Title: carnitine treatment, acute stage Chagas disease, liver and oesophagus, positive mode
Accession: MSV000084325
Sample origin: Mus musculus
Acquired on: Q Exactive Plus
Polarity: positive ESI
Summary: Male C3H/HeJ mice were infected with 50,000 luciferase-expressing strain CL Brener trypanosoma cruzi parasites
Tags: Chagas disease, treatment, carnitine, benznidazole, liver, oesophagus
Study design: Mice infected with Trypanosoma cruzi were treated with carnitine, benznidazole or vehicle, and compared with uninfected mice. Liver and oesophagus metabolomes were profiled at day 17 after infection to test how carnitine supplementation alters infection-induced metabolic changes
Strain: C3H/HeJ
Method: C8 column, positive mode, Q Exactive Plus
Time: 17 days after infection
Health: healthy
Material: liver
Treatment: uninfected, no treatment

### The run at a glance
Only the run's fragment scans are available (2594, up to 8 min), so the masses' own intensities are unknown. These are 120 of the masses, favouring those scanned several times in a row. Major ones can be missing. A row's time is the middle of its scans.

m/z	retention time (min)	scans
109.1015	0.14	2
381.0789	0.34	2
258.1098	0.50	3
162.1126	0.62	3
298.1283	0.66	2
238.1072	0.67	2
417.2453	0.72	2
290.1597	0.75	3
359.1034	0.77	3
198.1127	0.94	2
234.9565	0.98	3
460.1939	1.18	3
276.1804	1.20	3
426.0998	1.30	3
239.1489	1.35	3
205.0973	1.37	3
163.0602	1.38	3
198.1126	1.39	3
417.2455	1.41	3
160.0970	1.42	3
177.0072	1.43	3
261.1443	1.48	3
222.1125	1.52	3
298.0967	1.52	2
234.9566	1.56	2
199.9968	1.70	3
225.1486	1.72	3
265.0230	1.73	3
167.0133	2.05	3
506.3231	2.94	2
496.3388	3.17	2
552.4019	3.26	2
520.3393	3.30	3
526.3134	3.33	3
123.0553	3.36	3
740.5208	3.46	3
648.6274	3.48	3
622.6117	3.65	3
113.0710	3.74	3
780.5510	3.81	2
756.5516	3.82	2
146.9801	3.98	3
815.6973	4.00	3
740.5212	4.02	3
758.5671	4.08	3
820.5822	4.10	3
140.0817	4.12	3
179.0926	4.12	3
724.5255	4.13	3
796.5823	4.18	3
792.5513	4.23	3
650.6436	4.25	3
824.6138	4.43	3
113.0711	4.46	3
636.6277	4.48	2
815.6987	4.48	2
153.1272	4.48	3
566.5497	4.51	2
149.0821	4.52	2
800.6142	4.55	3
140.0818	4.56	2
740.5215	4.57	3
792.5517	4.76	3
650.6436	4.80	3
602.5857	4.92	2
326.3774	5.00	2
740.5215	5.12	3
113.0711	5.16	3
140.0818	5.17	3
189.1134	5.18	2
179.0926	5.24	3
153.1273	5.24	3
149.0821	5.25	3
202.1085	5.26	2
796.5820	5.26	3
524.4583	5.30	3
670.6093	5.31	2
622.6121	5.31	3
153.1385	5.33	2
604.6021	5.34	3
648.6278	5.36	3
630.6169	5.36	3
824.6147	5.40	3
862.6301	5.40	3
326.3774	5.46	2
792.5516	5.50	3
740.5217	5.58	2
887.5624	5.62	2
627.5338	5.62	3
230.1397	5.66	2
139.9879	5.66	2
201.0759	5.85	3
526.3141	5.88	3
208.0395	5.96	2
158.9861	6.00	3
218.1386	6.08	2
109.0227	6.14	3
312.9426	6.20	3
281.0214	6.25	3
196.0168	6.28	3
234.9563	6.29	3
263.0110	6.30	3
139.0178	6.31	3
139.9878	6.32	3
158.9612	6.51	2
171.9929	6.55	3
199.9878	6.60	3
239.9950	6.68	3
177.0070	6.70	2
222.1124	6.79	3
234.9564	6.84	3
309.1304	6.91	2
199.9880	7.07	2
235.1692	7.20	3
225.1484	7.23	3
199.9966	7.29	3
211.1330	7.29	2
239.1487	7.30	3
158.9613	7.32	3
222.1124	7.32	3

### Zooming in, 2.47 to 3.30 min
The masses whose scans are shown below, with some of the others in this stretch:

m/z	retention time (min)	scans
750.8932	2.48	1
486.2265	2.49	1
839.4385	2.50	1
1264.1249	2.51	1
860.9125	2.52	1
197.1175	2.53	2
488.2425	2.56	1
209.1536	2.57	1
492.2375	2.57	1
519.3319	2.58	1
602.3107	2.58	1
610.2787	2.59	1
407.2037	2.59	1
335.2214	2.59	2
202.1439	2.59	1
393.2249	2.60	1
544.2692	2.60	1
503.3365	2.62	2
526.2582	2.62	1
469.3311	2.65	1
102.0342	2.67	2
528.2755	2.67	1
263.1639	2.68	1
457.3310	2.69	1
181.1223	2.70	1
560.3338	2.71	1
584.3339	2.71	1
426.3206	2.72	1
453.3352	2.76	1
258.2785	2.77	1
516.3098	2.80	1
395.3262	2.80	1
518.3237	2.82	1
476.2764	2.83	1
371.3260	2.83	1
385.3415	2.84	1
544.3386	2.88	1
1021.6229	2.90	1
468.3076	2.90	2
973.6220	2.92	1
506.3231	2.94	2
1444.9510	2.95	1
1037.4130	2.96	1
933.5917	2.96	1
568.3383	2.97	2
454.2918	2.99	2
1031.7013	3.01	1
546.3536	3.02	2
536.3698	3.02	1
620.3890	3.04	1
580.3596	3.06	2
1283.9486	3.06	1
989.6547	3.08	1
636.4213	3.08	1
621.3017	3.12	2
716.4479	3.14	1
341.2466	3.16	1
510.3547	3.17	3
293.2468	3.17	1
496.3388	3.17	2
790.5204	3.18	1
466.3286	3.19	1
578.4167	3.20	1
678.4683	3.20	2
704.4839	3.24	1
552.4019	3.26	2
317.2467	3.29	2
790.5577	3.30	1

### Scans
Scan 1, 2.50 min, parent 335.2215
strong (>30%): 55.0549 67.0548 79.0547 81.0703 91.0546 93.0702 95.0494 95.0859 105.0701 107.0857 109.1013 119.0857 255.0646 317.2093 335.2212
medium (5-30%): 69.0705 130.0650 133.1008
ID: Ion formula C20H31O4+; adduct and structure open. Estimated probability 1.00.
Peak formulas, by exact mass:
  m/z 335.2212 precursor
  m/z 133.1008 C10H13+
  m/z 119.0857 C9H11+
  m/z 109.1013 C8H13+
  m/z 107.0857 C8H11+
  m/z 105.0701 C8H9+
  m/z 95.0859 C7H11+
  m/z 95.0494 C6H7O+
  m/z 93.0702 C7H9+
  m/z 91.0546 C7H7+
  m/z 81.0703 C6H9+
  m/z 79.0547 C6H7+
  m/z 69.0705 C5H9+
  m/z 67.0548 C5H7+
  m/z 55.0549 C4H7+
Structure candidates for C20H32O5 [M+H-H2O]+, most likely first:
  PGI2, CCCCCC(O)C=CC1C(O)CC2OC(=CCCCC(=O)O)CC21: 18%
  CCCCCC(O)C=CC1C(O)CC2COC(=CCCCC(=O)O)C21: 18%
  other: 64%

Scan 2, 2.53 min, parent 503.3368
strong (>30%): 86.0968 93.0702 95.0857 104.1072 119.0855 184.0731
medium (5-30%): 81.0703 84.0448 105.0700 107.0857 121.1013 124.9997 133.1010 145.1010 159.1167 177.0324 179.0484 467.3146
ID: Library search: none. Formula: undetermined. By mass alone: 159.1167 C12H15+, 145.1010 C11H13+, 133.1010 C10H13+, 121.1013 C9H13+, 119.0855 C9H11+, 107.0857 C8H11+, 105.0700 C8H9+, 104.1072 C5H14NO+, 95.0857 C7H11+, 93.0702 C7H9+, 86.0968 C5H12N+, 84.0448 C4H6NO+, 81.0703 C6H9+. Commonly read as 104.1072 (choline), 84.0448 (glutamate or glutamine fragment), though other structures fit.

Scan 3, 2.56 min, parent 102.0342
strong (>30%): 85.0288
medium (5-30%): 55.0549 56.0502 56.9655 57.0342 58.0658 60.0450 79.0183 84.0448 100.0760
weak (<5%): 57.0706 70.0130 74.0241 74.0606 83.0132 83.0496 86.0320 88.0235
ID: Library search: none. Formula: undetermined.

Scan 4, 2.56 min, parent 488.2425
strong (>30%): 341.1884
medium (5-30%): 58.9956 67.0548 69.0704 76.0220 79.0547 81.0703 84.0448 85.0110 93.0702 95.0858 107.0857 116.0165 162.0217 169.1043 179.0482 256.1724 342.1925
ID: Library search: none. Formula: undetermined. By mass alone: 107.0857 C8H11+, 95.0858 C7H11+, 93.0702 C7H9+, 84.0448 C4H6NO+, 81.0703 C6H9+, 79.0547 C6H7+, 69.0704 C5H9+, 67.0548 C5H7+. Commonly read as 84.0448 (glutamate or glutamine fragment), though other structures fit.

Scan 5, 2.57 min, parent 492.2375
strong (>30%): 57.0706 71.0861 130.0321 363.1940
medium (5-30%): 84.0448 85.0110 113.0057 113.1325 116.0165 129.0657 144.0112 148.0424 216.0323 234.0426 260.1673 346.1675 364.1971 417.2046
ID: Likely formula C21H37N3O8S ([M+H]+, ion C21H38N3O8S+). Estimated probability 0.96. Class: Carboxylic acids and derivatives.
Peak formulas, by exact mass:
  m/z 417.2046 C19H33N2O6S+ loss of C2H5NO2
  m/z 363.1940 C16H31N2O5S+ loss of C5H7NO3
  m/z 346.1675 C16H28NO5S+ loss of C5H10N2O3
  m/z 260.1673 C13H26NO2S+
  m/z 216.0323 C8H10NO4S+
  m/z 148.0424 C5H10NO2S+
  m/z 144.0112 C5H6NO2S+
  m/z 130.0321 C5H8NOS+
  m/z 129.0657 C5H9N2O2+
  m/z 116.0165 C4H6NOS+
  m/z 113.1325 C8H17+
  m/z 113.0057 C5H5OS+
  m/z 85.0110 C4H5S+
  m/z 84.0448 C4H6NO+
  m/z 71.0861 C5H11+
  m/z 57.0706 C4H9+
Structure candidates for C21H37N3O8S [M+H]+, most likely first:
  CCCCC(CC)COC(=O)CCSCC(NC(=O)CCC(N)C(=O)O)C(=O)NCC(=O)O (in silico): 13%
  CCCCCCCCOC(=O)CCSCC(NC(=O)CCC(N)C(=O)O)C(=O)NCC(=O)O (in silico): 4%
  other: 83%

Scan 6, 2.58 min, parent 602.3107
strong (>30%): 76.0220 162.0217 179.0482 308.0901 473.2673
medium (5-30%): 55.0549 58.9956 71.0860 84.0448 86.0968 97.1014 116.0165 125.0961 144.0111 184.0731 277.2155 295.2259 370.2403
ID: Likely formula C28H47N3O9S ([M+H]+, ion C28H48N3O9S+). Estimated probability 0.82. Class: Carboxylic acids and derivatives.
Peak formulas, by exact mass:
  m/z 473.2673 C23H41N2O6S+ loss of C5H7NO3
  m/z 179.0482 C5H11N2O3S+
  m/z 162.0217 C5H8NO3S+
  m/z 144.0111 C5H6NO2S+
  m/z 125.0961 C8H13O+
  m/z 116.0165 C4H6NOS+
  m/z 97.1014 C7H13+
  m/z 86.0968 C5H12N+
  m/z 84.0448 C4H6NO+
  m/z 76.0220 C2H6NS+
  m/z 71.0860 C5H11+
  m/z 58.9956 C2H3S+
  m/z 55.0549 C4H7+

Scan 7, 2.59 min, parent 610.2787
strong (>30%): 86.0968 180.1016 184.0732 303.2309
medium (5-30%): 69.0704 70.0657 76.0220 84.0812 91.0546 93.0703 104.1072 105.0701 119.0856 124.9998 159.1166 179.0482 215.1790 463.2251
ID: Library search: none. Formula: undetermined. By mass alone: 159.1166 C12H15+, 119.0856 C9H11+, 105.0701 C8H9+, 104.1072 C5H14NO+, 93.0703 C7H9+, 91.0546 C7H7+, 86.0968 C5H12N+, 84.0812 C5H10N+, 70.0657 C4H8N+, 69.0704 C5H9+. Commonly read as 104.1072 (choline), 91.0546 (benzyl or tropylium), 84.0812 (lysine or pipecolate immonium), though other structures fit.

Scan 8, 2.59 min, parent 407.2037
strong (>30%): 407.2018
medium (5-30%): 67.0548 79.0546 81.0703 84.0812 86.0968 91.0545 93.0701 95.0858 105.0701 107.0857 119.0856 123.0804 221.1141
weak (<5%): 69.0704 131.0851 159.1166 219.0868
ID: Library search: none. Formula: undetermined. By mass alone: 159.1166 C12H15+, 131.0851 C10H11+, 119.0856 C9H11+, 107.0857 C8H11+, 105.0701 C8H9+, 95.0858 C7H11+, 93.0701 C7H9+, 91.0545 C7H7+, 86.0968 C5H12N+, 84.0812 C5H10N+, 81.0703 C6H9+, 79.0546 C6H7+, 69.0704 C5H9+, 67.0548 C5H7+. Commonly read as 91.0545 (benzyl or tropylium), 86.0968 (leucine or isoleucine immonium), 84.0812 (lysine or pipecolate immonium), though other structures fit.

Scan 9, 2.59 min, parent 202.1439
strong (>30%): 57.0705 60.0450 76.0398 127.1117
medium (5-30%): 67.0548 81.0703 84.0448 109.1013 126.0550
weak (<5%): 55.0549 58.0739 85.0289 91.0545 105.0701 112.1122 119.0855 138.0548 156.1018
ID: Likely formula C10H19NO3 ([M+H]+, ion C10H20NO3+). Estimated probability 0.98.
Peak formulas, by exact mass:
  m/z 156.1018 C8H14NO2+ loss of C2H6O
  m/z 127.1117 C8H15O+ loss of C2H5NO2
  m/z 119.0855 C9H11+
  m/z 109.1013 C8H13+ loss of C2H7NO3
  m/z 105.0701 C8H9+
  m/z 91.0545 C7H7+
  m/z 84.0448 C4H6NO+ loss of C6H14O2
  m/z 81.0703 C6H9+ loss of C4H11NO3
  m/z 76.0398 C2H6NO2+ loss of C8H14O
  m/z 67.0548 C5H7+ loss of C5H13NO3
  m/z 60.0450 C2H6NO+ loss of C8H14O2
  m/z 57.0705 C4H9+ loss of C6H11NO3

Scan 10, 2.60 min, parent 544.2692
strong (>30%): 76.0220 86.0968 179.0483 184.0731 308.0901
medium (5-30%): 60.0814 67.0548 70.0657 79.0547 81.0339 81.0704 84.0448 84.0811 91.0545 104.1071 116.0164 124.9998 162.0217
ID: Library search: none. Candidate ion formulas, none certain: C28H43NNaO6S+, score 0.10. By mass alone: 104.1071 C5H14NO+, 91.0545 C7H7+, 86.0968 C5H12N+, 84.0811 C5H10N+, 84.0448 C4H6NO+, 81.0704 C6H9+, 81.0339 C5H5O+, 79.0547 C6H7+, 70.0657 C4H8N+, 67.0548 C5H7+, 60.0814 C3H10N+. Commonly read as 104.1071 (choline), 84.0448 (glutamate or glutamine fragment), 70.0657 (proline immonium), though other structures fit.

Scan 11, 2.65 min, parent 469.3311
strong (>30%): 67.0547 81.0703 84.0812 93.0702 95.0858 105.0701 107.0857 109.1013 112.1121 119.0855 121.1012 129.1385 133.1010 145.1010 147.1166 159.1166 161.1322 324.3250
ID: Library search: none. Candidate ion formulas, none certain: C22H49N2O6S+, score 0.14. By mass alone: 161.1322 C12H17+, 159.1166 C12H15+, 147.1166 C11H15+, 145.1010 C11H13+, 133.1010 C10H13+, 129.1385 C7H17N2+, 121.1012 C9H13+, 119.0855 C9H11+, 112.1121 C7H14N+, 109.1013 C8H13+, 107.0857 C8H11+, 105.0701 C8H9+, 95.0858 C7H11+, 93.0702 C7H9+, 84.0812 C5H10N+, 81.0703 C6H9+, 67.0547 C5H7+. Commonly read as 84.0812 (lysine or pipecolate immonium), though other structures fit.

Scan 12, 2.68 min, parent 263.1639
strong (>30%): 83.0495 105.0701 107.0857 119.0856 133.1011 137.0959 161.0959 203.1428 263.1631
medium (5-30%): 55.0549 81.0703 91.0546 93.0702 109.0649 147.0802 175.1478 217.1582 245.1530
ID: Ion formula C16H23O3+; adduct and structure open. Estimated probability 1.00.
Peak formulas, by exact mass:
  m/z 263.1631 precursor
  m/z 245.1530 C16H21O2+ loss of H2O
  m/z 217.1582 C15H21O+ loss of CH2O2
  m/z 203.1428 C14H19O+ loss of C2H4O2
  m/z 175.1478 C13H19+ loss of C3H4O3
  m/z 161.0959 C11H13O+ loss of C5H10O2
  m/z 147.0802 C10H11O+ loss of C6H12O2
  m/z 137.0959 C9H13O+ loss of C7H10O2
  m/z 133.1011 C10H13+ loss of C6H10O3
  m/z 119.0856 C9H11+ loss of C7H12O3
  m/z 109.0649 C7H9O+ loss of C9H14O2
  m/z 107.0857 C8H11+ loss of C8H12O3
  m/z 105.0701 C8H9+ loss of C8H14O3
  m/z 93.0702 C7H9+ loss of C9H14O3
  m/z 91.0546 C7H7+ loss of C9H16O3
  m/z 83.0495 C5H7O+ loss of C11H16O2
  m/z 81.0703 C6H9+ loss of C10H14O3
  m/z 55.0549 C4H7+

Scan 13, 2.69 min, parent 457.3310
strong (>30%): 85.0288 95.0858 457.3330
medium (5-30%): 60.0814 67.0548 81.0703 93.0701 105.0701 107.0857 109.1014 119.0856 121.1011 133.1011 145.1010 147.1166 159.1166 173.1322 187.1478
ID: Ion formula C29H45O4+; adduct and structure open. Estimated probability 1.00.
Peak formulas, by exact mass:
  m/z 457.3330 precursor
  m/z 187.1478 C14H19+
  m/z 173.1322 C13H17+
  m/z 159.1166 C12H15+
  m/z 147.1166 C11H15+
  m/z 145.1010 C11H13+
  m/z 133.1011 C10H13+
  m/z 121.1011 C9H13+
  m/z 119.0856 C9H11+
  m/z 109.1014 C8H13+
  m/z 107.0857 C8H11+
  m/z 105.0701 C8H9+
  m/z 95.0858 C7H11+
  m/z 93.0701 C7H9+
  m/z 85.0288 C4H5O2+
  m/z 81.0703 C6H9+
  m/z 67.0548 C5H7+

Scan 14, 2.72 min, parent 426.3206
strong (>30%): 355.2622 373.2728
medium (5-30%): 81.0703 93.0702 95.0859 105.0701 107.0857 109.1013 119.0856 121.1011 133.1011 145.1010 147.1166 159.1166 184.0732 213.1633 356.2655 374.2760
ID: Ion formula C24H44NO5+; adduct and structure open. Estimated probability 1.00. Class: Steroids and steroid derivatives.
Peak formulas, by exact mass:
  m/z 373.2728 C24H37O3+ loss of 2 H2O + NH3
  m/z 355.2622 C24H35O2+
  m/z 213.1633 C16H21+
  m/z 159.1166 C12H15+
  m/z 147.1166 C11H15+
  m/z 145.1010 C11H13+
  m/z 133.1011 C10H13+
  m/z 121.1011 C9H13+
  m/z 119.0856 C9H11+
  m/z 109.1013 C8H13+
  m/z 107.0857 C8H11+
  m/z 105.0701 C8H9+
  m/z 95.0859 C7H11+
  m/z 93.0702 C7H9+
  m/z 81.0703 C6H9+

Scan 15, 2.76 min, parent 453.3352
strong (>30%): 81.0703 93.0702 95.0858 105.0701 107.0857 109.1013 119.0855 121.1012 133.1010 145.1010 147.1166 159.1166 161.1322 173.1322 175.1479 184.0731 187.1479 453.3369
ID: The ion is best explained as C30H45O3+.
Peak formulas, by exact mass:
  m/z 453.3369 precursor
  m/z 187.1479 C14H19+
  m/z 175.1479 C13H19+
  m/z 173.1322 C13H17+
  m/z 161.1322 C12H17+
  m/z 159.1166 C12H15+
  m/z 147.1166 C11H15+
  m/z 145.1010 C11H13+
  m/z 133.1010 C10H13+
  m/z 121.1012 C9H13+
  m/z 119.0855 C9H11+
  m/z 109.1013 C8H13+
  m/z 107.0857 C8H11+
  m/z 105.0701 C8H9+
  m/z 95.0858 C7H11+
  m/z 93.0702 C7H9+
  m/z 81.0703 C6H9+

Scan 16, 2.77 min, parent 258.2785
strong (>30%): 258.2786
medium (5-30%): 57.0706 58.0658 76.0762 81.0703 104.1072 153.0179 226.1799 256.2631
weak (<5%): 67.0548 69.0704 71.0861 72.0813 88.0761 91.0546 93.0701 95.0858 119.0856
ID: Best ion formula, uncertain: C16H36NO+. Estimated probability 0.86.
Peak formulas, by exact mass:
  m/z 258.2786 precursor
  m/z 104.1072 C5H14NO+ loss of C11H22
  m/z 95.0858 C7H11+
  m/z 88.0761 C4H10NO+ loss of C12H26
  m/z 81.0703 C6H9+
  m/z 76.0762 C3H10NO+ loss of C13H26
  m/z 72.0813 C4H10N+ loss of C12H26O
  m/z 71.0861 C5H11+ loss of C11H25NO
  m/z 69.0704 C5H9+
  m/z 67.0548 C5H7+
  m/z 58.0658 C3H8N+
  m/z 57.0706 C4H9+

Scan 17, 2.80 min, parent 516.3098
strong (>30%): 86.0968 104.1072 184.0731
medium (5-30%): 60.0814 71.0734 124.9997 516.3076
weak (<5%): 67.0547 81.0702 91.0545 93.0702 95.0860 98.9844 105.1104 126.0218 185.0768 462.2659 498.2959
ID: Lipid: LPC 18:4 (C26H46NO7P, [M+H]+). The chain is known only by its carbons and double bonds.
Peak formulas, by exact mass:
  m/z 516.3076 precursor
  m/z 184.0731 C5H15NO4P+
  m/z 124.9997 C2H6O4P+
  m/z 104.1072 C5H14NO+
  m/z 86.0968 C5H12N+
  m/z 60.0814 C3H10N+

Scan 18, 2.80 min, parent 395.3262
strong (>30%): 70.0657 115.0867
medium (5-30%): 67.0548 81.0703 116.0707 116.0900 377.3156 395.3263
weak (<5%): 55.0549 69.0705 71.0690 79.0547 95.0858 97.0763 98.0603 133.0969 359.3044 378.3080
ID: Likely formula C23H42N2O3 ([M+H]+, ion C23H43N2O3+). Estimated probability 0.97. Class: Carboxylic acids and derivatives.
Peak formulas, by exact mass:
  m/z 395.3263 precursor
  m/z 377.3156 C23H41N2O2+ loss of H2O
  m/z 116.0707 C5H10NO2+
  m/z 115.0867 C5H11N2O+
  m/z 95.0858 C7H11+
  m/z 81.0703 C6H9+
  m/z 70.0657 C4H8N+
  m/z 67.0548 C5H7+

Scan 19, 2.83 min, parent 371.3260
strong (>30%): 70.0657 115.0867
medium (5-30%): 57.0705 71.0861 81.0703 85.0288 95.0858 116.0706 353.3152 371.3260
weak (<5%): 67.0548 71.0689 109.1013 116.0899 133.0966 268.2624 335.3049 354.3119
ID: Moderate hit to Ornithine-C16:0, CCCCCCCCCCCCCCCC(=O)NC(CCCN)C(=O)O; C21H42N2O3 as [M+H]+. The formula is firmer than the structure. Branching and double-bond position are not determined by this spectrum.
Peak formulas, by exact mass:
  m/z 371.3260 precursor
  m/z 133.0966 C5H13N2O2+
  m/z 116.0706 C5H10NO2+
  m/z 115.0867 C5H11N2O+
  m/z 109.1013 C8H13+
  m/z 95.0858 C7H11+
  m/z 81.0703 C6H9+
  m/z 71.0861 C5H11+
  m/z 70.0657 C4H8N+
  m/z 67.0548 C5H7+
  m/z 57.0705 C4H9+

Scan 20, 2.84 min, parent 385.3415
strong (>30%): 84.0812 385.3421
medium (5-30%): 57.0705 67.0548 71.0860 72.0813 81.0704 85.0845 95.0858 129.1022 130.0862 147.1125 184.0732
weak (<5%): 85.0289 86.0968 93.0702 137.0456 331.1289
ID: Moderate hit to Lys-C16:0, CCCCCCCCCCCCCCCC(=O)NC(CCCCN)C(=O)O; C22H44N2O3 as [M+H]+. The formula is firmer than the structure. The isomer CCCCCCCCCCCCCCCC(=O)NCCCCC(N)C(=O)O fits about as well. Class: Organic acids and derivatives > Carboxylic acids and derivatives.
Peak formulas, by exact mass:
  m/z 385.3421 precursor
  m/z 147.1125 C6H15N2O2+
  m/z 130.0862 C6H12NO2+
  m/z 129.1022 C6H13N2O+
  m/z 95.0858 C7H11+
  m/z 84.0812 C5H10N+
  m/z 81.0704 C6H9+
  m/z 71.0860 C5H11+
  m/z 67.0548 C5H7+
  m/z 57.0705 C4H9+

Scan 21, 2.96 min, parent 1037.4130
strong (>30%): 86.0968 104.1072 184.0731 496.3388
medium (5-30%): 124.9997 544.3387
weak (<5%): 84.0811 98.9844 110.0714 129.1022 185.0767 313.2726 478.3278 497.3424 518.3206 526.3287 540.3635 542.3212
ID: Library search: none. Formula: undetermined. By mass alone: 104.1072 C5H14NO+, 86.0968 C5H12N+. Commonly read as 104.1072 (choline), though other structures fit.

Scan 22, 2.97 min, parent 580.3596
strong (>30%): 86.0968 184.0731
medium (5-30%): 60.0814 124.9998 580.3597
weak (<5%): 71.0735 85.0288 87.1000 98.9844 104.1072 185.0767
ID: Likely formula C28H54NO9P ([M+H]+, ion C28H55NO9P+). Estimated probability 0.79. Class: Glycerophospholipids.
Peak formulas, by exact mass:
  m/z 580.3597 precursor
  m/z 184.0731 C5H15NO4P+
  m/z 124.9998 C2H6O4P+
  m/z 86.0968 C5H12N+
  m/z 60.0814 C3H10N+

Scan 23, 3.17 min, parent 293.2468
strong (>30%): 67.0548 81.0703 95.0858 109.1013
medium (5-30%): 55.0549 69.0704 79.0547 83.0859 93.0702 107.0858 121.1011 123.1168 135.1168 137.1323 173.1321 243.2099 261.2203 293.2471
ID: A weak lead: FA 18:3 methyl ester, C19H32O2, [M+H]+. Estimated probability 0.84.
Peak formulas, by exact mass:
  m/z 293.2471 precursor
  m/z 243.2099 C18H27+
  m/z 137.1323 C10H17+ loss of C9H16O2
  m/z 135.1168 C10H15+ loss of C9H18O2
  m/z 123.1168 C9H15+ loss of C10H18O2
  m/z 121.1011 C9H13+ loss of C10H20O2
  m/z 109.1013 C8H13+ loss of C11H20O2
  m/z 107.0858 C8H11+ loss of C11H22O2
  m/z 95.0858 C7H11+ loss of C12H22O2
  m/z 93.0702 C7H9+
  m/z 83.0859 C6H11+
  m/z 81.0703 C6H9+
  m/z 79.0547 C6H7+
  m/z 69.0704 C5H9+
  m/z 67.0548 C5H7+
  m/z 55.0549 C4H7+

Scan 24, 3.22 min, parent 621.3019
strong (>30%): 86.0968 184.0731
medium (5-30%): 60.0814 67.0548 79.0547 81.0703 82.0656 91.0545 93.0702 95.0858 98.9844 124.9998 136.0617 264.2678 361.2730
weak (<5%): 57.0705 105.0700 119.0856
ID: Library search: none. Formula: undetermined. By mass alone: 95.0858 C7H11+, 93.0702 C7H9+, 91.0545 C7H7+, 86.0968 C5H12N+, 82.0656 C5H8N+, 81.0703 C6H9+, 79.0547 C6H7+, 67.0548 C5H7+, 60.0814 C3H10N+.

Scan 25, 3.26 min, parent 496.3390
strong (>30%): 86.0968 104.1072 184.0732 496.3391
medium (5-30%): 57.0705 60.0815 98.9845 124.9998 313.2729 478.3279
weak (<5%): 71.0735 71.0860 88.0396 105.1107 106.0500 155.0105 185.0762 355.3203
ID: Level 3: LPC 16:0 | C24H50NO7P | [M+H]+.
Peak formulas, by exact mass:
  m/z 496.3391 precursor
  m/z 478.3279 C24H49NO6P+ loss of H2O
  m/z 313.2729 C19H37O3+ loss of C5H14NO4P
  m/z 184.0732 C5H15NO4P+
  m/z 124.9998 C2H6O4P+
  m/z 104.1072 C5H14NO+
  m/z 98.9845 H4O4P+
  m/z 88.0396 C3H6NO2+
  m/z 86.0968 C5H12N+
  m/z 71.0860 C5H11+
  m/z 60.0815 C3H10N+
  m/z 57.0705 C4H9+

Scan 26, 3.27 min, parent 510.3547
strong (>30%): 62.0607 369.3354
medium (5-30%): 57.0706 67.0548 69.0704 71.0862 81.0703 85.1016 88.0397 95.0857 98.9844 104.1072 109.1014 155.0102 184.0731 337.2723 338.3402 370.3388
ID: Ion formula C25H53NO7P+; adduct and structure open. Estimated probability 1.00. Class: Glycerophospholipids.
Peak formulas, by exact mass:
  m/z 369.3354 C23H45O3+ loss of C2H8NO4P
  m/z 184.0731 C5H15NO4P+
  m/z 155.0102 C3H8O5P+
  m/z 109.1014 C8H13+
  m/z 104.1072 C5H14NO+
  m/z 98.9844 H4O4P+
  m/z 95.0857 C7H11+
  m/z 88.0397 C3H6NO2+
  m/z 85.1016 C6H13+
  m/z 81.0703 C6H9+
  m/z 71.0862 C5H11+
  m/z 69.0704 C5H9+
  m/z 67.0548 C5H7+
  m/z 62.0607 C2H8NO+
  m/z 57.0706 C4H9+

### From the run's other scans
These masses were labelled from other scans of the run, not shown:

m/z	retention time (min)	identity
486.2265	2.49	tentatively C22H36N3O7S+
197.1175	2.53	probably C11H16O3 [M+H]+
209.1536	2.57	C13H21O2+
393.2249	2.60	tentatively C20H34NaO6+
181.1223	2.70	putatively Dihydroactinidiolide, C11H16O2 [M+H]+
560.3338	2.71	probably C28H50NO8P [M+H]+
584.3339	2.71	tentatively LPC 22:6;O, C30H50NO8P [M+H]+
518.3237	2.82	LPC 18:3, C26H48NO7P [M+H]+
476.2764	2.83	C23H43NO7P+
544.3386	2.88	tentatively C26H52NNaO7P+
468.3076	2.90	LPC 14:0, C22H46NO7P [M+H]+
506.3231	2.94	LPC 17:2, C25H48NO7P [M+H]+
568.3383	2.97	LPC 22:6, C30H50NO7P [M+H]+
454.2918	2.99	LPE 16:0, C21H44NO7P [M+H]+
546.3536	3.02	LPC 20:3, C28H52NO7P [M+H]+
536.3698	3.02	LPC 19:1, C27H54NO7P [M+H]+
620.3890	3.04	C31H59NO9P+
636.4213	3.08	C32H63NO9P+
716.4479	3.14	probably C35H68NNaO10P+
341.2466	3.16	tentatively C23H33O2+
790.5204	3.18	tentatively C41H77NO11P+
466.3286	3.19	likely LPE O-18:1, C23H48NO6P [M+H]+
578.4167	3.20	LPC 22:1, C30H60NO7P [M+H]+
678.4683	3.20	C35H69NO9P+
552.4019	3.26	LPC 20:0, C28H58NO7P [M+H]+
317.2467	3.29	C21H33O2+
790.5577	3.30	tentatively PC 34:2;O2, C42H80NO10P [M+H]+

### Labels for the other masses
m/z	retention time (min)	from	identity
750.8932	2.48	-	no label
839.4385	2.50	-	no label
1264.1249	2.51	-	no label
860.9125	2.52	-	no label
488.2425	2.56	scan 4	no label
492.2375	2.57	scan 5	probably C21H37N3O8S [M+H]+
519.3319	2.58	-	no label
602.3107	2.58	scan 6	probably C28H47N3O9S [M+H]+
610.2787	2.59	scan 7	no label
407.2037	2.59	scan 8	no label
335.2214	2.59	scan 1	C20H31O4+
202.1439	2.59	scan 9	probably C10H19NO3 [M+H]+
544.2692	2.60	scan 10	no label
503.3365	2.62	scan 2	no label
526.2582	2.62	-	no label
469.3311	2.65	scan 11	no label
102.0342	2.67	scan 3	no label
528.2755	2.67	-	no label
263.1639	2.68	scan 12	C16H23O3+
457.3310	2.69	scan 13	C29H45O4+
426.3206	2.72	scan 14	C24H44NO5+
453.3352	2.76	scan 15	C30H45O3+
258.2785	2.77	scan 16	tentatively C16H36NO+
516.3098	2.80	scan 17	LPC 18:4, C26H46NO7P [M+H]+
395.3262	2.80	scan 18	probably C23H42N2O3 [M+H]+
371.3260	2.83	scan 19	tentatively Ornithine-C16:0 or an isomer, C21H42N2O3 [M+H]+
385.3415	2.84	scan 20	tentatively Lys-C16:0 or an isomer, C22H44N2O3 [M+H]+
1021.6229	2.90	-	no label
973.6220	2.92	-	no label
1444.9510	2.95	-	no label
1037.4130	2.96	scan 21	no label
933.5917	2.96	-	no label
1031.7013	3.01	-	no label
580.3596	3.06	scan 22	probably C28H54NO9P [M+H]+
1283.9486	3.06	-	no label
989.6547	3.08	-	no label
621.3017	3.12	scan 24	no label
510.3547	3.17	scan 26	C25H53NO7P+
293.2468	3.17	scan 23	tentatively FA 18:3 methyl ester, C19H32O2 [M+H]+
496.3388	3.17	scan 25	LPC 16:0, C24H50NO7P [M+H]+
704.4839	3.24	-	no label